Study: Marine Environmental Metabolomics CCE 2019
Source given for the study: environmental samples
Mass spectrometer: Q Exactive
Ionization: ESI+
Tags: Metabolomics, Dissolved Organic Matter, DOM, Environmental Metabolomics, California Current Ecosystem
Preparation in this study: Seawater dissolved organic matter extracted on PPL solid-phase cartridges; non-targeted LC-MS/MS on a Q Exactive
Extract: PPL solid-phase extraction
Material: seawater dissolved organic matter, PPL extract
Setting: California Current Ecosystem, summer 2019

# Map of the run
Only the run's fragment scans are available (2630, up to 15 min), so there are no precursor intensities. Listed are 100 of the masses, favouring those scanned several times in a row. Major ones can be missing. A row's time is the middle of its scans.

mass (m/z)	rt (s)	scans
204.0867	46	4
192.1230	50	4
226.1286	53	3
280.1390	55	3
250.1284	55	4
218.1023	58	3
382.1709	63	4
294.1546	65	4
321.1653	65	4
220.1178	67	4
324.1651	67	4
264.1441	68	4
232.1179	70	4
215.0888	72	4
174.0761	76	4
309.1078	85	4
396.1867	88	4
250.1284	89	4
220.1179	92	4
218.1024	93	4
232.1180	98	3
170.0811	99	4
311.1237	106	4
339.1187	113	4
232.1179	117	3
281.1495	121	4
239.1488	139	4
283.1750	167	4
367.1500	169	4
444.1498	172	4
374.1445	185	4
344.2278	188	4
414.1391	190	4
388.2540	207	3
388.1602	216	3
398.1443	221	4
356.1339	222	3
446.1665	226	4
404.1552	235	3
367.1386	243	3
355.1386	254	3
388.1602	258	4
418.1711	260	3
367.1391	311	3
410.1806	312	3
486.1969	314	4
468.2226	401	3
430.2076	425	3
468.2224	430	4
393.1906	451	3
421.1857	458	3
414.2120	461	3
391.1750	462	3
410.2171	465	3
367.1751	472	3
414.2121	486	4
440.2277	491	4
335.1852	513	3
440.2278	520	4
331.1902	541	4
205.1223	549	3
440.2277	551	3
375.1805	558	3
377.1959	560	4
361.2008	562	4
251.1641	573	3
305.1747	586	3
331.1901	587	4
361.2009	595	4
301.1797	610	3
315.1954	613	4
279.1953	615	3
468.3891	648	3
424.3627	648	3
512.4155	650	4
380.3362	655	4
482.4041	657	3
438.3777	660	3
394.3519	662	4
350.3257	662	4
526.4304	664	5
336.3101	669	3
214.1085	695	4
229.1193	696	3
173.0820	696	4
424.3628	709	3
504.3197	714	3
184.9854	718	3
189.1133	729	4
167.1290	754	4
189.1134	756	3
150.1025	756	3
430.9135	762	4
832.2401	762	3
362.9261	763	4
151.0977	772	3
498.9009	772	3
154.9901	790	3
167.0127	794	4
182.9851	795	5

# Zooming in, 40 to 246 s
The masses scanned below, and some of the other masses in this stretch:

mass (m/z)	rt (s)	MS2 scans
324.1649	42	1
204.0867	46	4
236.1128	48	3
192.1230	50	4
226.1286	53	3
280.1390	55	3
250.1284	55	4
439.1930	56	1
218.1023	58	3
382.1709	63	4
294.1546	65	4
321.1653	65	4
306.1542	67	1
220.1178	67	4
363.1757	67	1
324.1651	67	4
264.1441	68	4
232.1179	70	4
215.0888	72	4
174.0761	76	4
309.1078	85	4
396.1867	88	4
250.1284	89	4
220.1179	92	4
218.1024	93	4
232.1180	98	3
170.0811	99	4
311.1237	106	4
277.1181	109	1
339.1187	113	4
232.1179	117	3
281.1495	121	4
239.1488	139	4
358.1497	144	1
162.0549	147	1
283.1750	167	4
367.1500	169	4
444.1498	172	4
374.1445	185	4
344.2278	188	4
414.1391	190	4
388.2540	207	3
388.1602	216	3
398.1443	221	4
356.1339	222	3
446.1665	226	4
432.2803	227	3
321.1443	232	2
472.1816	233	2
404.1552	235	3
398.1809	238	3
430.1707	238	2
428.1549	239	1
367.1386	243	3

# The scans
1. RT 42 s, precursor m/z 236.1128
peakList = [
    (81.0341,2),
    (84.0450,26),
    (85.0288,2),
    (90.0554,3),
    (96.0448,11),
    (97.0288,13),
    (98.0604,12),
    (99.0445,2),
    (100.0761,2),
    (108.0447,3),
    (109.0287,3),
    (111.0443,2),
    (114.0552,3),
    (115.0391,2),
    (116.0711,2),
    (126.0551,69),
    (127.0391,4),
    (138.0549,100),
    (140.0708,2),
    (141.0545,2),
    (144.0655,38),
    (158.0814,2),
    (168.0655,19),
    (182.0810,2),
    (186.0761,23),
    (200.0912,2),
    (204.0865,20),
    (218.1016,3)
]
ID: Likely Methyl 2-acetamido-2-deoxy-glucopyranoside, COC1OC(CO)C(O)C(O)C1NC(C)=O or a close isomer (C9H17NO6, [M+H]+). (p = 0.83). Class: Organooxygen compounds.
Fragment ions:
- 84.0450 C4H6NO+
- 96.0448 C5H6NO+
- 97.0288 C5H5O2+
- 98.0604 C5H8NO+
- 126.0551 C6H8NO2+
- 138.0549 C7H8NO2+
- 144.0655 C6H10NO3+ (loss of C3H8O3)
- 168.0655 C8H10NO3+
- 186.0761 C8H12NO4+
- 204.0865 C8H14NO5+ (loss of CH4O)
Structure candidates for C9H17NO6 [M+H]+, most likely first:
- Methyl 2-acetamido-2-deoxy-glucopyranoside, COC1OC(CO)C(O)C(O)C1NC(C)=O (0.29)
- COC1OC(CO)C(O)C(NC(C)=O)C1O (0.04)
- COC1OC(C(O)CO)C(O)C1NC(C)=O (0.03)
- none of these (0.64)

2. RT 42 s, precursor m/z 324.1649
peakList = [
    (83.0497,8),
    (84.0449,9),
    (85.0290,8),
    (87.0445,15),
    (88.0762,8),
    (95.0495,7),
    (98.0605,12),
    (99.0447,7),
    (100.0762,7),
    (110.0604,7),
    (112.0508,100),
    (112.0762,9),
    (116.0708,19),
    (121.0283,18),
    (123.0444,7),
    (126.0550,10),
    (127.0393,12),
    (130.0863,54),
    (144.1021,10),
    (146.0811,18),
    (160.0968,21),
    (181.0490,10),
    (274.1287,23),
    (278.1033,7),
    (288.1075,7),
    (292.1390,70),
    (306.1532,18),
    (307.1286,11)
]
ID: Ion C13H26NO8+, likely [M+H]+ of C13H25NO8; structure open. A better scan would help confirm this. (p = 0.89).
Fragment ions:
- 83.0497 C5H7O+
- 84.0449 C4H6NO+
- 85.0290 C4H5O2+
- 87.0445 C4H7O2+
- 88.0762 C4H10NO+
- 95.0495 C6H7O+
- 98.0605 C5H8NO+
- 99.0447 C5H7O2+
- 100.0762 C5H10NO+
- 110.0604 C6H8NO+
- 112.0762 C6H10NO+
- 116.0708 C5H10NO2+
- 121.0283 C7H5O2+
- 123.0444 C7H7O2+
- 126.0550 C6H8NO2+
- 127.0393 C6H7O3+
- 130.0863 C6H12NO2+
- 144.1021 C7H14NO2+
- 146.0811 C6H12NO3+
- 160.0968 C7H14NO3+
- 274.1287 C12H20NO6+
- 292.1390 C12H22NO7+ (loss of CH4O)

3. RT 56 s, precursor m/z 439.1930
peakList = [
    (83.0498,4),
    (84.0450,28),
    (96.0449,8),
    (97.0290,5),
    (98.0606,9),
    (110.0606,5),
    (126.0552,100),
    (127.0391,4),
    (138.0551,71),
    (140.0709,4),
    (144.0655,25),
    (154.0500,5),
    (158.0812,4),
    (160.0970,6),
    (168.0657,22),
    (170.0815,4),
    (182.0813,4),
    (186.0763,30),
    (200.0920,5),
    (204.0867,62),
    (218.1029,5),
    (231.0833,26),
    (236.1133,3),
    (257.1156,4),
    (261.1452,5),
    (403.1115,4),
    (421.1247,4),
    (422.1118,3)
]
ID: [M+H]+ of C17H30N2O11; a weak lead is alpha-GalNpAc-(1->3)-GalpNAc-OMe, COC1OC(CO)C(O)C(OC2OC(CO)C(O)C(O)C2NC(C)=O)C1NC(C)=O or something close to it. (p = 0.52). Class: Organooxygen compounds.
Fragment ions:
- 83.0498 C5H7O+
- 84.0450 C4H6NO+
- 96.0449 C5H6NO+
- 97.0290 C5H5O2+
- 98.0606 C5H8NO+
- 110.0606 C6H8NO+
- 126.0552 C6H8NO2+
- 138.0551 C7H8NO2+
- 144.0655 C6H10NO3+
- 154.0500 C7H8NO3+
- 158.0812 C7H12NO3+
- 160.0970 C7H14NO3+
- 168.0657 C8H10NO3+
- 182.0813 C9H12NO3+
- 186.0763 C8H12NO4+
- 200.0920 C9H14NO4+
- 204.0867 C8H14NO5+
- 218.1029 C9H16NO5+
- 231.0833 C5H15N2O8+
- 261.1452 C11H21N2O5+
Structure candidates for C17H30N2O11 [M+H]+, most likely first:
- alpha-GalNpAc-(1->3)-GalpNAc-OMe, COC1OC(CO)C(O)C(OC2OC(CO)C(O)C(O)C2NC(C)=O)C1NC(C)=O (0.06)
- COC1OC(CO)C(OC2OC(CO)C(O)C(O)C2NC(C)=O)C(O)C1NC(C)=O (0.06)
- none of these (0.88)

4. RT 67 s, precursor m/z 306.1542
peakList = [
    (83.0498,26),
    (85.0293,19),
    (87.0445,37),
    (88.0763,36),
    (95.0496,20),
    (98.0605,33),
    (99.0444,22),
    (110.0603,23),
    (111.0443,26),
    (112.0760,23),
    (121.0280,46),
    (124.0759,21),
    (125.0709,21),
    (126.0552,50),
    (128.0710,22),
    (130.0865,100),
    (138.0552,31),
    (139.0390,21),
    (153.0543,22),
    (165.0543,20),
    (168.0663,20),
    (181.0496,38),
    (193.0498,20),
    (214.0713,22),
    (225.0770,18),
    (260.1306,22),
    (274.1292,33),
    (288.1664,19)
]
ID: Ion formula C13H24NO7+; adduct and structure open. A better scan would help confirm this. (p = 0.95).
Fragment ions:
- 83.0498 C5H7O+
- 85.0293 C4H5O2+
- 87.0445 C4H7O2+
- 88.0763 C4H10NO+
- 95.0496 C6H7O+
- 98.0605 C5H8NO+
- 99.0444 C5H7O2+
- 110.0603 C6H8NO+
- 111.0443 C6H7O2+
- 112.0760 C6H10NO+
- 121.0280 C7H5O2+
- 124.0759 C7H10NO+
- 126.0552 C6H8NO2+
- 128.0710 C6H10NO2+
- 130.0865 C6H12NO2+
- 138.0552 C7H8NO2+
- 139.0390 C7H7O3+
- 153.0543 C8H9O3+
- 165.0543 C9H9O3+
- 168.0663 C8H10NO3+
- 193.0498 C10H9O4+
- 225.0770 C11H13O5+
- 274.1292 C12H20NO6+ (loss of CH4O)

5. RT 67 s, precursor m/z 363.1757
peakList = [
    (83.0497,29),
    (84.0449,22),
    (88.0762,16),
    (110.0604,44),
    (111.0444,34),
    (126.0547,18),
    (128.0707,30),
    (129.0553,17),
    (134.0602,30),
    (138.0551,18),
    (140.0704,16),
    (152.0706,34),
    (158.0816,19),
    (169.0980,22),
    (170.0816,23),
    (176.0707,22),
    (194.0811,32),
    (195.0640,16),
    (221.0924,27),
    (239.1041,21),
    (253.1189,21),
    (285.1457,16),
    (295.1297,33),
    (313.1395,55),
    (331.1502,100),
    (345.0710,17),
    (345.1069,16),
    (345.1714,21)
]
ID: Ion formula probably C15H27N2O8+. (p = 0.61).
Fragment ions:
- 83.0497 C5H7O+
- 84.0449 C4H6NO+
- 88.0762 C4H10NO+
- 110.0604 C6H8NO+
- 111.0444 C6H7O2+
- 126.0547 C6H8NO2+
- 128.0707 C6H10NO2+
- 129.0553 C6H9O3+
- 134.0602 C8H8NO+
- 138.0551 C7H8NO2+
- 140.0704 C7H10NO2+
- 152.0706 C8H10NO2+
- 158.0816 C7H12NO3+
- 169.0980 C8H13N2O2+
- 170.0816 C8H12NO3+
- 176.0707 C10H10NO2+
- 194.0811 C10H12NO3+
- 253.1189 C12H17N2O4+
- 285.1457 C13H21N2O5+ (loss of C2H6O3)
- 295.1297 C14H19N2O5+
- 313.1395 C14H21N2O6+
- 331.1502 C14H23N2O7+ (loss of CH4O)

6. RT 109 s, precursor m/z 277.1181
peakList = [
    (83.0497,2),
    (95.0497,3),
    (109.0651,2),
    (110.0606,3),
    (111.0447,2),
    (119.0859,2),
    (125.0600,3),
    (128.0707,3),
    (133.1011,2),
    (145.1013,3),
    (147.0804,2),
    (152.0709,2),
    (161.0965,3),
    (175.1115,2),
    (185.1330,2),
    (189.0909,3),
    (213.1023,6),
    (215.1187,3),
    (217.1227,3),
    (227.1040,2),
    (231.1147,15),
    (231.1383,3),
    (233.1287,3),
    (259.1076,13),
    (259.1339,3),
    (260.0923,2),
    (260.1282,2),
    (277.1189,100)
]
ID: Ion C14H17N2O4+, likely [M+H]+ of C14H16N2O4; structure open. (p = 0.74).
Fragment ions:
- 83.0497 C5H7O+
- 95.0497 C6H7O+
- 109.0651 C7H9O+
- 110.0606 C6H8NO+
- 111.0447 C6H7O2+
- 119.0859 C9H11+
- 125.0600 C7H9O2+
- 128.0707 C6H10NO2+
- 133.1011 C10H13+
- 145.1013 C11H13+
- 147.0804 C10H11O+
- 152.0709 C8H10NO2+
- 161.0965 C11H13O+
- 175.1115 C12H15O+
- 189.0909 C12H13O2+ (loss of C2H4N2O2)
- 213.1023 C13H13N2O+ (loss of CH2O2 + H2O)
- 215.1187 C13H15N2O+ (loss of CH2O3)
- 227.1040 C10H15N2O4+ (loss of C4H2)
- 233.1287 C13H17N2O2+ (loss of CO2)
- 259.1076 C14H15N2O3+ (loss of H2O)
- 260.0923 C14H14NO4+ (loss of NH3)
- 277.1189 C14H17N2O4+ (precursor)

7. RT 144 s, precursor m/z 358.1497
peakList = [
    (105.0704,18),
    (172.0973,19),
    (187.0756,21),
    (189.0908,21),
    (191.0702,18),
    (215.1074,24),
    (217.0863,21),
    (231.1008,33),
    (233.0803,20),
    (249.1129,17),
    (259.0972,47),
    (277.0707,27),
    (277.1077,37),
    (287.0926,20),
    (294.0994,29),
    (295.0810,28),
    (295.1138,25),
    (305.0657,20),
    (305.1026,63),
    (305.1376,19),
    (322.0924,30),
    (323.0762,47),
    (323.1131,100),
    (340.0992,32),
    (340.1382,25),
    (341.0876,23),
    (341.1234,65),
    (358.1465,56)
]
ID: Neutral losses: NH3 to 341.1234, H2O + NH3 to 323.1131. Tentative formulas, best first: C16H24NO8+, score 0.87. Under C16H24NO8+: fragment formulas: 341.1234 C16H21O8+, 323.1131 C16H19O7+, 305.1026 C16H17O6+, 295.0810 C14H15O7+, 287.0926 C16H15O5+, 277.1077 C15H17O5+, 277.0707 C14H13O6+, 259.0972 C15H15O4+, 249.1129 C14H17O4+, 233.0803 C13H13O4+, 217.0863 C13H13O3+, 215.1074 C14H15O2+, 191.0702 C11H11O3+, 189.0908 C12H13O2+, 187.0756 C12H11O2+, 172.0973 C8H14NO3+, 105.0704 C8H9+. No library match.

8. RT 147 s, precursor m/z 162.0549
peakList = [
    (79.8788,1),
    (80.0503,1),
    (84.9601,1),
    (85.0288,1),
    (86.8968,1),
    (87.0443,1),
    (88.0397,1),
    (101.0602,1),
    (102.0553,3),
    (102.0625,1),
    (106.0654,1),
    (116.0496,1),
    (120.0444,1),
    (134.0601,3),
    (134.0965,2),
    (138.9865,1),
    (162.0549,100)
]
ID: Ion formula C9H8NO2+; adduct and structure open.

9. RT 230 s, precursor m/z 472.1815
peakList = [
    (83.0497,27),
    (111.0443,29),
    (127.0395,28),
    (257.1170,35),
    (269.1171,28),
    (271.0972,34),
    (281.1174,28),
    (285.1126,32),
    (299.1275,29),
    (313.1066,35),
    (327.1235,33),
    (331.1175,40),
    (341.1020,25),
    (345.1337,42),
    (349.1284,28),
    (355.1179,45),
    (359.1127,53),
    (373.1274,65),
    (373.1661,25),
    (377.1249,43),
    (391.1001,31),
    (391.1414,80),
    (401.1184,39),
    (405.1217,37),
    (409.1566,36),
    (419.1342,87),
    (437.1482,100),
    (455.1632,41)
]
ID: Ion C21H30NO11+, likely [M+NH4]+ of C21H26O11; structure open. (p = 0.96).
Fragment ions:
- 83.0497 C5H7O+
- 111.0443 C6H7O2+
- 127.0395 C6H7O3+
- 257.1170 C16H17O3+
- 281.1174 C18H17O3+
- 299.1275 C18H19O4+
- 313.1066 C18H17O5+
- 327.1235 C19H19O5+
- 331.1175 C18H19O6+
- 341.1020 C19H17O6+
- 345.1337 C19H21O6+
- 349.1284 C18H21O7+
- 355.1179 C20H19O6+
- 359.1127 C19H19O7+
- 377.1249 C19H21O8+
- 419.1342 C21H23O9+ (loss of 2 H2O + NH3)

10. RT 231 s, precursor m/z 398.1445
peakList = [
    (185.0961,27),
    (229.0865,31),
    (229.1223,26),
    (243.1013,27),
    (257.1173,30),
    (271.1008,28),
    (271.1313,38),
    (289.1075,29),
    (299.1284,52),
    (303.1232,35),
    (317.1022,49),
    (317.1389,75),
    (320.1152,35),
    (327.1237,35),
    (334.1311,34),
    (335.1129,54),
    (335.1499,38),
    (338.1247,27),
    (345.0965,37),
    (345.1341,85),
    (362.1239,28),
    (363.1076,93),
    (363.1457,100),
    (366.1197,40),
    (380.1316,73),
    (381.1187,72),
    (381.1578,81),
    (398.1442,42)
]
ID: Ion formula C18H24NO9+; adduct and structure open. (p = 0.95).
Fragment ions:
- 185.0961 C13H13O+
- 229.0865 C14H13O3+
- 229.1223 C15H17O2+
- 243.1013 C15H15O3+
- 257.1173 C16H17O3+
- 289.1075 C16H17O5+
- 303.1232 C17H19O5+ (loss of CH5NO4)
- 317.1022 C17H17O6+
- 335.1129 C17H19O7+ (loss of CH5NO2)
- 338.1247 C16H20NO7+ (loss of C2H4O2)
- 345.0965 C18H17O7+ (loss of 2 H2O + NH3)
- 362.1239 C18H20NO7+ (loss of 2 H2O)
- 363.1076 C18H19O8+ (loss of H2O + NH3)
- 366.1197 C17H20NO8+ (loss of CH4O)
- 381.1187 C18H21O9+ (loss of NH3)
- 398.1442 C18H24NO9+ (precursor)

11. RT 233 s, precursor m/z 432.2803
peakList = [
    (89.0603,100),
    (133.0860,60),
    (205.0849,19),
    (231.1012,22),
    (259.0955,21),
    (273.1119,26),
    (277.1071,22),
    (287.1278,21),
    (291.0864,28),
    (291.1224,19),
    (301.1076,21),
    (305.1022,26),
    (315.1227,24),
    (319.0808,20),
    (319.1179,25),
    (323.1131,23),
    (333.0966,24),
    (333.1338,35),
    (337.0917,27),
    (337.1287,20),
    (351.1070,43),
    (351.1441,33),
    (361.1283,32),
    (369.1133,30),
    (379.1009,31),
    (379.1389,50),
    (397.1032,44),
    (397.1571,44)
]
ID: Likely Nonaethylene glycol, OCCOCCOCCOCCOCCOCCOCCOCCOCCO or a close isomer (C18H38O10, [M+NH4]+). Some main peaks are unassigned, so the spectrum may be mixed.

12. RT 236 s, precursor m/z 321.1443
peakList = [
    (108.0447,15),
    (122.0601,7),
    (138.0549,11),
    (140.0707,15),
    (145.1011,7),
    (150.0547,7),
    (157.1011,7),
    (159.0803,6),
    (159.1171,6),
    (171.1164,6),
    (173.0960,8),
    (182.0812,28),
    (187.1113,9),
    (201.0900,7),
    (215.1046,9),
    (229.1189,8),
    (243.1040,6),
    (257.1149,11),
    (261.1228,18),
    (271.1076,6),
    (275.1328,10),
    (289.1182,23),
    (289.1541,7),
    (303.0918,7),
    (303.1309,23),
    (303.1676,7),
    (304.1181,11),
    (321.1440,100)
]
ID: Ion formula C16H21N2O5+; adduct and structure open. A better scan would help confirm this. (p = 0.97).
Fragment ions:
- 108.0447 C6H6NO+
- 122.0601 C7H8NO+
- 138.0549 C7H8NO2+
- 140.0707 C7H10NO2+
- 145.1011 C11H13+
- 150.0547 C8H8NO2+
- 157.1011 C12H13+
- 159.0803 C11H11O+
- 159.1171 C12H15+
- 171.1164 C13H15+
- 182.0812 C9H12NO3+
- 187.1113 C13H15O+
- 229.1189 C10H17N2O4+ (loss of C6H4O)
- 271.1076 C15H15N2O3+
- 289.1182 C15H17N2O4+ (loss of CH4O)
- 304.1181 C16H18NO5+ (loss of NH3)
- 321.1440 C16H21N2O5+ (precursor)

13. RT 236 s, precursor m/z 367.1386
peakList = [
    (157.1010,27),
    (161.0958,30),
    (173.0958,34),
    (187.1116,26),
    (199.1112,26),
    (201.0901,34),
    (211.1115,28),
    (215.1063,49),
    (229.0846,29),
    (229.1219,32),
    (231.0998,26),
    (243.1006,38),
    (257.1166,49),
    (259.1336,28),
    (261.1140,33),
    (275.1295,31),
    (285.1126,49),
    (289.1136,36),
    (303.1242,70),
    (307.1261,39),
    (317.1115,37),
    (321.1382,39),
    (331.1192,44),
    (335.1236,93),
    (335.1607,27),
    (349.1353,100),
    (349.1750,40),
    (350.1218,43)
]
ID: Neutral losses: 2 H2O to 331.1192, CH2O2 + H2O to 303.1242. Small ions: 157.1010 C12H13+. Formula: undetermined. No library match.

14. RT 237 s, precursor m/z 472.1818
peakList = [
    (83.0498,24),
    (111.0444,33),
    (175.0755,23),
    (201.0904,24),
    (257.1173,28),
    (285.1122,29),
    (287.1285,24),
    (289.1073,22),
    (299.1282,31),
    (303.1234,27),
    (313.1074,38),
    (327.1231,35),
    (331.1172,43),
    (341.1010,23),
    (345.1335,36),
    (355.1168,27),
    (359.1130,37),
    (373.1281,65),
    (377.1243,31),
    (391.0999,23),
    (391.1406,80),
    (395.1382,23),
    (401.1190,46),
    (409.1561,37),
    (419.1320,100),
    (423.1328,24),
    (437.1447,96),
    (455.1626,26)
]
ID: Ion C21H30NO11+, likely [M+NH4]+ of C21H26O11; structure open. (p = 0.95).
Fragment ions:
- 83.0498 C5H7O+
- 111.0444 C6H7O2+
- 175.0755 C11H11O2+
- 257.1173 C16H17O3+
- 287.1285 C17H19O4+
- 289.1073 C16H17O5+
- 299.1282 C18H19O4+
- 303.1234 C17H19O5+
- 313.1074 C18H17O5+
- 327.1231 C19H19O5+
- 331.1172 C18H19O6+
- 345.1335 C19H21O6+
- 359.1130 C19H19O7+
- 373.1281 C20H21O7+
- 377.1243 C19H21O8+
- 391.1406 C20H23O8+
- 437.1447 C21H25O10+ (loss of H2O + NH3)

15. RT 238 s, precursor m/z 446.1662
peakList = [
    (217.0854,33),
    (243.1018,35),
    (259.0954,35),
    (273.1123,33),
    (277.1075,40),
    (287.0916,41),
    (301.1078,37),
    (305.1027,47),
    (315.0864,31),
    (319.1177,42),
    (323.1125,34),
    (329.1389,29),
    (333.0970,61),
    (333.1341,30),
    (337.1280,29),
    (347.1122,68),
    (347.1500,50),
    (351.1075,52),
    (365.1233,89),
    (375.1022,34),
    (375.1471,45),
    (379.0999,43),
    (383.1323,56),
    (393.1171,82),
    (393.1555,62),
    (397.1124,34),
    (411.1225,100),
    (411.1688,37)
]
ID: Ion formula probably C19H28NO11+. (p = 0.69).
Fragment ions:
- 217.0854 C13H13O3+
- 243.1018 C15H15O3+
- 273.1123 C16H17O4+
- 277.1075 C15H17O5+
- 287.0916 C16H15O5+
- 301.1078 C17H17O5+
- 305.1027 C16H17O6+
- 315.0864 C17H15O6+
- 319.1177 C17H19O6+
- 323.1125 C16H19O7+
- 333.0970 C17H17O7+
- 333.1341 C18H21O6+
- 337.1280 C17H21O7+
- 347.1122 C18H19O7+
- 351.1075 C17H19O8+
- 365.1233 C18H21O8+
- 397.1124 C18H21O10+

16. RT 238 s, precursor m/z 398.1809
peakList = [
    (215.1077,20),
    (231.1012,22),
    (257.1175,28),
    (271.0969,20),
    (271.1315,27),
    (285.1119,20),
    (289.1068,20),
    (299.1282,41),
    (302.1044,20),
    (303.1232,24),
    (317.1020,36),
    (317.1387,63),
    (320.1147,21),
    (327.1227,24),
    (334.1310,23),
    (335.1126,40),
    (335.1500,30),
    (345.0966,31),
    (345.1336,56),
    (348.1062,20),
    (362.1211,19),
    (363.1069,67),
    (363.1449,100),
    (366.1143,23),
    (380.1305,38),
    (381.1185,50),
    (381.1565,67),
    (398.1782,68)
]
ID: Neutral losses: NH3 to 381.1565, H2O + NH3 to 363.1449. Formula: undetermined. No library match.

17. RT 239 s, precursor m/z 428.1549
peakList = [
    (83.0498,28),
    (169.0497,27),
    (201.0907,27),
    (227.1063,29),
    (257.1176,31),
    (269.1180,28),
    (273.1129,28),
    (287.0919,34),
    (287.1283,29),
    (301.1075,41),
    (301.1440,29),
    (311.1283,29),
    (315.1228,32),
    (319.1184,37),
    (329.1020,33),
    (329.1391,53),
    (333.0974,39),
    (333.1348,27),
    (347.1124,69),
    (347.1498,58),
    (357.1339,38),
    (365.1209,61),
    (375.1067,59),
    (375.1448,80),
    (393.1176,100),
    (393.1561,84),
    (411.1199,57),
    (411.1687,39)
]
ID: Ion C19H26NO10+, likely [M+NH4]+ of C19H22O10; structure open. (p = 0.90).
Fragment ions:
- 83.0498 C5H7O+
- 169.0497 C8H9O4+
- 201.0907 C13H13O2+
- 227.1063 C15H15O2+
- 257.1176 C16H17O3+
- 269.1180 C17H17O3+
- 273.1129 C16H17O4+
- 287.0919 C16H15O5+
- 287.1283 C17H19O4+
- 301.1075 C17H17O5+
- 301.1440 C18H21O4+
- 315.1228 C18H19O5+
- 319.1184 C17H19O6+
- 329.1020 C18H17O6+
- 333.0974 C17H17O7+
- 333.1348 C18H21O6+ (loss of CH5NO4)
- 347.1124 C18H19O7+
- 393.1176 C19H21O9+ (loss of H2O + NH3)

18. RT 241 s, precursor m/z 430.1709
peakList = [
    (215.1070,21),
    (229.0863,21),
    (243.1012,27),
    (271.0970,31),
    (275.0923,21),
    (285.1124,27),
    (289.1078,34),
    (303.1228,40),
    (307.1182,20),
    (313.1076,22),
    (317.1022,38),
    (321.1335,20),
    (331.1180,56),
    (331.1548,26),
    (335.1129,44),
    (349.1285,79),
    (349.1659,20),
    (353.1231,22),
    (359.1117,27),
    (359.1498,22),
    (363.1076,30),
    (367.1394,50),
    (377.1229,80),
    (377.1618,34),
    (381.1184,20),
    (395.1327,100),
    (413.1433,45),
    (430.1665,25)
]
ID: Ion C19H28NO10+, likely [M+NH4]+ of C19H24O10; structure open. (p = 0.97).
Fragment ions:
- 215.1070 C14H15O2+
- 229.0863 C14H13O3+
- 271.0970 C16H15O4+
- 285.1124 C17H17O4+
- 289.1078 C16H17O5+
- 303.1228 C17H19O5+
- 307.1182 C16H19O6+
- 313.1076 C18H17O5+
- 317.1022 C17H17O6+
- 321.1335 C17H21O6+
- 331.1180 C18H19O6+
- 335.1129 C17H19O7+
- 349.1285 C18H21O7+
- 353.1231 C17H21O8+ (loss of C2H7NO2)
- 363.1076 C18H19O8+
- 367.1394 C18H23O8+ (loss of CH5NO2)
- 377.1229 C19H21O8+ (loss of 2 H2O + NH3)
- 381.1184 C18H21O9+
- 430.1665 C19H28NO10+ (precursor)

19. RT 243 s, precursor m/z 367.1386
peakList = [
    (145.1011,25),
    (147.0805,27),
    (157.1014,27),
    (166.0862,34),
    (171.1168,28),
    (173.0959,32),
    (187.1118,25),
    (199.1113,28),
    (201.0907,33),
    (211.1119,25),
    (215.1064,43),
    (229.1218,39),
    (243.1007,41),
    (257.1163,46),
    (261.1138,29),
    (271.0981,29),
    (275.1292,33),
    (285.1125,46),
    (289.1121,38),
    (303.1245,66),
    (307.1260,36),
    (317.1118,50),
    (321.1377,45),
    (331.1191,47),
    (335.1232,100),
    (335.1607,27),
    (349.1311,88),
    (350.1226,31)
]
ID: Neutral losses: 2 H2O to 331.1191, CH2O2 + H2O to 303.1245. Small ions: 171.1168 C13H15+, 157.1014 C12H13+, 145.1011 C11H13+. Formula: undetermined. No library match.

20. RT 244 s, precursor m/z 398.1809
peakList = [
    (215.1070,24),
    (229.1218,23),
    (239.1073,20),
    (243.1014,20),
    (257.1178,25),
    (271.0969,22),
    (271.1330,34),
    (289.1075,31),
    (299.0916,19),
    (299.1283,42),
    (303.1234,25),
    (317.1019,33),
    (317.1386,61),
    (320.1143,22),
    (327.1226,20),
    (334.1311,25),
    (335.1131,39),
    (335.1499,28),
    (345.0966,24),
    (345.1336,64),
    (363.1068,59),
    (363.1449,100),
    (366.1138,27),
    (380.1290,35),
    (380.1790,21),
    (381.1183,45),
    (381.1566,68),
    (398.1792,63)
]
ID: Neutral losses: H2O + NH3 to 363.1449. Tentative formulas, best first: C19H28NO8+, score 0.80. If right, neutral C19H24O8, [M+NH4]+. Under C19H28NO8+: peaks explained: 381.1566 C19H25O8+, 363.1449 C19H23O7+, 345.1336 C19H21O6+, 335.1499 C18H23O6+, 335.1131 C17H19O7+, 327.1226 C19H19O5+, 320.1143 C16H18NO6+, 317.1386 C18H21O5+, 317.1019 C17H17O6+, 303.1234 C17H19O5+, 299.1283 C18H19O4+, 299.0916 C17H15O5+, 289.1075 C16H17O5+, 271.1330 C17H19O3+, 271.0969 C16H15O4+, 257.1178 C16H17O3+, 239.1073 C16H15O2+, 229.1218 C15H17O2+, 215.1070 C14H15O2+. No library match.

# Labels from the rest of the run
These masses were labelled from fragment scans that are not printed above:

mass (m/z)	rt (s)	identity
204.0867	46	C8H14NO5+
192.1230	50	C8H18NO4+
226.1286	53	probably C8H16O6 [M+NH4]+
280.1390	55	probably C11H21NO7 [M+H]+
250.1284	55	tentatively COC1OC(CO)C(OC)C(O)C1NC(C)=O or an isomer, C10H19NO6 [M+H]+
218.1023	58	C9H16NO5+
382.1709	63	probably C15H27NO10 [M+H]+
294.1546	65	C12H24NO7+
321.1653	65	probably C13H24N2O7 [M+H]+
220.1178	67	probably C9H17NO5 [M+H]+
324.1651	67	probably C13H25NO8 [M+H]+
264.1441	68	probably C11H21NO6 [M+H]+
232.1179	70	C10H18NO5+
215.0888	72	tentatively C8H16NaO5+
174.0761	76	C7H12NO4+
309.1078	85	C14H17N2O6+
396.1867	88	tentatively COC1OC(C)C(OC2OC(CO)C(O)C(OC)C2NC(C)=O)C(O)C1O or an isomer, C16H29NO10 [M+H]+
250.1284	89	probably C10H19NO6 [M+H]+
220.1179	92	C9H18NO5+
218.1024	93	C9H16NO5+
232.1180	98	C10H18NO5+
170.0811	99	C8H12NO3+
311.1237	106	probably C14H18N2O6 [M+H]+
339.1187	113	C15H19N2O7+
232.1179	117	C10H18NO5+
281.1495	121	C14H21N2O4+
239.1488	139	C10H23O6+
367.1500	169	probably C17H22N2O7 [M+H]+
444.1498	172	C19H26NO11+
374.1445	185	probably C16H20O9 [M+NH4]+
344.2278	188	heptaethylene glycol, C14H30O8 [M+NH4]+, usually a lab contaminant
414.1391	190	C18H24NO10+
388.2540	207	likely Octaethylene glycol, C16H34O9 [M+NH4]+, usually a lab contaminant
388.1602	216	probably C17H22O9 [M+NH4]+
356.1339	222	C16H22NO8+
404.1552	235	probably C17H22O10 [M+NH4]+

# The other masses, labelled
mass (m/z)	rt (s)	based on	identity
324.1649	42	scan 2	probably C13H25NO8 [M+H]+
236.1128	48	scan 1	likely Methyl 2-acetamido-2-deoxy-glucopyranoside or an isomer, C9H17NO6 [M+H]+
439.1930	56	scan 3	tentatively alpha-GalNpAc-(1->3)-GalpNAc-OMe or an isomer, C17H30N2O11 [M+H]+
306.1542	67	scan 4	probably C13H24NO7+
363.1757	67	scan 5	tentatively C15H27N2O8+
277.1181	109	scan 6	probably C14H16N2O4 [M+H]+
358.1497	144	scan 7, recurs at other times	unknown (perhaps background, or a peak's tail)
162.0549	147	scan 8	probably C9H8NO2+
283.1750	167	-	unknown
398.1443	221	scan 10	C18H24NO9+
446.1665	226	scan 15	tentatively C19H28NO11+
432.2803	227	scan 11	likely Nonaethylene glycol or an isomer, C18H38O10 [M+NH4]+ (the spectrum may be mixed), usually a lab contaminant
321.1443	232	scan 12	probably C16H21N2O5+
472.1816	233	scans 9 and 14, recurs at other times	probably C21H26O11 [M+NH4]+ (perhaps background, or a peak's tail)
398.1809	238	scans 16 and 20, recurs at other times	unknown (perhaps background, or a peak's tail)
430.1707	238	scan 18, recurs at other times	probably C19H24O10 [M+NH4]+ (perhaps background, or a peak's tail)
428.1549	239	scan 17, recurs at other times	probably C19H22O10 [M+NH4]+ (perhaps background, or a peak's tail)
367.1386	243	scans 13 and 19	unknown